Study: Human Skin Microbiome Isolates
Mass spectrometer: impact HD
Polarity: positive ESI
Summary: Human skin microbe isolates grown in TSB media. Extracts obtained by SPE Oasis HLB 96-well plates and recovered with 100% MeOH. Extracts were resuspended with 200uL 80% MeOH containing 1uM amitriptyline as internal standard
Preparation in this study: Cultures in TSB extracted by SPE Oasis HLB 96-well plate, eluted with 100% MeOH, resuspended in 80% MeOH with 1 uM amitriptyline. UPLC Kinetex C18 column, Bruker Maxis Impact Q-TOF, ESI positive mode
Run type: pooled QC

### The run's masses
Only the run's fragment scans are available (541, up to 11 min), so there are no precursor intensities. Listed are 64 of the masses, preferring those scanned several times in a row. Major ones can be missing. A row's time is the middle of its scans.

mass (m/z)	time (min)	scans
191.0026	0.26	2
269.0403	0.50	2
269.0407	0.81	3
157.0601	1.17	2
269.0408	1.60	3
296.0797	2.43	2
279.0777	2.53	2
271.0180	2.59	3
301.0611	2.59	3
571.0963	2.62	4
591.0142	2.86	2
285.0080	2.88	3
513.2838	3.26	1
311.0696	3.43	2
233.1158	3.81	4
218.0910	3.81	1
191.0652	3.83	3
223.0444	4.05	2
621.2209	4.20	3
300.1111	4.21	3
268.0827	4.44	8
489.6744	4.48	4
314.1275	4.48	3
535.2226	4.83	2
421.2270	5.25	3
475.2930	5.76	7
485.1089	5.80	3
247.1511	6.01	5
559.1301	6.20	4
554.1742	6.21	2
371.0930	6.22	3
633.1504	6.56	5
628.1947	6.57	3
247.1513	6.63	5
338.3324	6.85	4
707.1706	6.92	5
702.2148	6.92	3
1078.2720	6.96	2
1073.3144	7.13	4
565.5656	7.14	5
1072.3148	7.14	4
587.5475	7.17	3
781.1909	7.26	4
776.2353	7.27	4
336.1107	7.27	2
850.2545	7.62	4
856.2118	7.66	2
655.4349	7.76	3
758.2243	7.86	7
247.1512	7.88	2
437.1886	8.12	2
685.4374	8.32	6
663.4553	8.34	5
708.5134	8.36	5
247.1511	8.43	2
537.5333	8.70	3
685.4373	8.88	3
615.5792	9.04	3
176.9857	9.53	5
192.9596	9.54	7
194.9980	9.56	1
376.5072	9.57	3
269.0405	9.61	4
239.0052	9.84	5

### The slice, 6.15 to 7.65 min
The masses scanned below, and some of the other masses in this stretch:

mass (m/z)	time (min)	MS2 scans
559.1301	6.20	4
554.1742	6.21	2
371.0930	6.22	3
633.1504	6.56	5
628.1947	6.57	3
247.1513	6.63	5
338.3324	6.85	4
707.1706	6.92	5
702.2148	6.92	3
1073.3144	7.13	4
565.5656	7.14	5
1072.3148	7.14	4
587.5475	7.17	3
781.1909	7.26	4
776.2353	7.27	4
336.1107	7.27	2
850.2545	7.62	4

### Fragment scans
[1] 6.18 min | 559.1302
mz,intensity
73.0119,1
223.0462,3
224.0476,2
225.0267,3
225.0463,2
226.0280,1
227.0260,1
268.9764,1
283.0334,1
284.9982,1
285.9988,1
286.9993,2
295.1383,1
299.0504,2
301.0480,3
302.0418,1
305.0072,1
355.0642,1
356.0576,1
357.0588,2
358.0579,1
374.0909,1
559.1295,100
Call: Ion formula probably C26H25ClN6NaO3S+. This scan alone may not settle the call.
Peaks:
  223.0462 C6H9ClN6Na+
  285.9988 C11H6ClN3NaO3+
  295.1383 C19H21NS+•
  302.0418 C11H10ClN5NaO2+
  357.0588 C22H13O3S+
  559.1295 C26H25ClN6NaO3S+ (precursor)
Possible structures for C26H25ClN6O3S [M+Na]+ (probability):
  N#CCCN(C1CCCC1)S(=O)(=O)c1ccc(Nc2ncc3c(n2)-c2ccc(Cl)cc2NC(=O)C3)cc1 0.08
  [C-]#[N+]CCN(C1CCCC1)S(=O)(=O)c1ccc(Nc2ncc3c(n2)-c2ccc(Cl)cc2NC(=O)C3)cc1 0.03
  other 0.89

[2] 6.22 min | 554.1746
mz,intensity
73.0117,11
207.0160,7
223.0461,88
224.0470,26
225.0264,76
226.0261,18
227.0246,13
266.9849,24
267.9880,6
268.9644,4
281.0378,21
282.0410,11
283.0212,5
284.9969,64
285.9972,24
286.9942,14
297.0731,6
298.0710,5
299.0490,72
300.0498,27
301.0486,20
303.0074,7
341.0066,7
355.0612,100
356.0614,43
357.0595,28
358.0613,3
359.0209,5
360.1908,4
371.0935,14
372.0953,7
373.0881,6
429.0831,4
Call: Ion formula probably C26H29ClN7O3S+. Another ion of the same compound would help confirm this.
Peaks:
  226.0261 C10H9ClNO3+
  285.9972 C14H7ClN2OS+•
  301.0486 C14H10ClN4O2+
  355.0612 C15H11N6O3S+
  356.0614 C18H15ClN3OS+
  357.0595 C19H16ClNO2S+•

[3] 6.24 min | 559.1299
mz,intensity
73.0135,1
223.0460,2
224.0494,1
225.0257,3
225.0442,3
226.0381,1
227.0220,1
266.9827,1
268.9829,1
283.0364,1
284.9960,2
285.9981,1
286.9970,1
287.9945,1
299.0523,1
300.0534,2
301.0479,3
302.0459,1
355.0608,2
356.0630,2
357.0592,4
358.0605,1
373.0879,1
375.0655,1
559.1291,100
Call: Ion formula probably C26H25ClN6NaO3S+. This scan alone may not settle the call.
Peaks:
  223.0460 C6H9ClN6Na+
  299.0523 C20H11OS+
  357.0592 C22H13O3S+
  559.1291 C26H25ClN6NaO3S+ (precursor)
Possible structures for C26H25ClN6O3S [M+Na]+ (probability):
  N#CCCN(C1CCCC1)S(=O)(=O)c1ccc(Nc2ncc3c(n2)-c2ccc(Cl)cc2NC(=O)C3)cc1 0.08
  [C-]#[N+]CCN(C1CCCC1)S(=O)(=O)c1ccc(Nc2ncc3c(n2)-c2ccc(Cl)cc2NC(=O)C3)cc1 0.03
  other 0.89

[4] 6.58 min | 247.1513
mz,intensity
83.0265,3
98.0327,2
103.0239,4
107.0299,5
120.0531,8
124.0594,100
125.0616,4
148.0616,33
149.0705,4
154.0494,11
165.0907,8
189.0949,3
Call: Unknown.

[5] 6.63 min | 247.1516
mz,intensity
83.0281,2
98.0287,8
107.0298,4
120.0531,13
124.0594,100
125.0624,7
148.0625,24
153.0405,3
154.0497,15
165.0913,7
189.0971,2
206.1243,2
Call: Unassigned.

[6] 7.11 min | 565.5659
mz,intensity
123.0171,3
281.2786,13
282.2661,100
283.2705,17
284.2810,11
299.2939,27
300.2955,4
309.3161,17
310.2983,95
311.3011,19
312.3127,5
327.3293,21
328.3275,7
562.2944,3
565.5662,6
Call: Candidate ion formulas, none certain: C36H73N2O2+ 0.18.

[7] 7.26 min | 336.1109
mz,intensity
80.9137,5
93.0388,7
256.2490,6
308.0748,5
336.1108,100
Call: Ion formula probably C17H14N5O3+. This scan alone may not settle the call.

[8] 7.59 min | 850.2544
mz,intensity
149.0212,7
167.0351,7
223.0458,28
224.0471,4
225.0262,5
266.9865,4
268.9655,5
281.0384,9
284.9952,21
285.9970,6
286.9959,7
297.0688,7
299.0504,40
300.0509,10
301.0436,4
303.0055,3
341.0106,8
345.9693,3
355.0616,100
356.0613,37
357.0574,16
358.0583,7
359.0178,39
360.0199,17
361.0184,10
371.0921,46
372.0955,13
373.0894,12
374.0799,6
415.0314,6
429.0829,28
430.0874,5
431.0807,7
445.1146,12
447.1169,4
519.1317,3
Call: Ion formula probably C42H44NO18+. Another ion of the same compound would help confirm this.
Peaks:
  223.0458 C7H11O8+
  356.0613 C14H14NO10+
  361.0184 C16H9O10+
  371.0921 C23H15O5+
  429.0829 C21H17O10+
  431.0807 C17H19O13+
  445.1146 C25H19NO7+•

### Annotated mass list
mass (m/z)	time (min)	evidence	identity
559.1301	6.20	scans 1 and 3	tentatively C26H25ClN6NaO3S+
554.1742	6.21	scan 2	tentatively C26H29ClN7O3S+
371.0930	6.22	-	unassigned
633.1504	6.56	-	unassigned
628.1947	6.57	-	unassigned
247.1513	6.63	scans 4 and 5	unassigned
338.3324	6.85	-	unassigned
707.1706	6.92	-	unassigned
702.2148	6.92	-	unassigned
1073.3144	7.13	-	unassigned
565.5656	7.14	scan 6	unassigned
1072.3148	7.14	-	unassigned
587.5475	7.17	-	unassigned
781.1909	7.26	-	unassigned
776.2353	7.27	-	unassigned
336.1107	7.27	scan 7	tentatively C17H14N5O3+
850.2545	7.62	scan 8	tentatively C42H44NO18+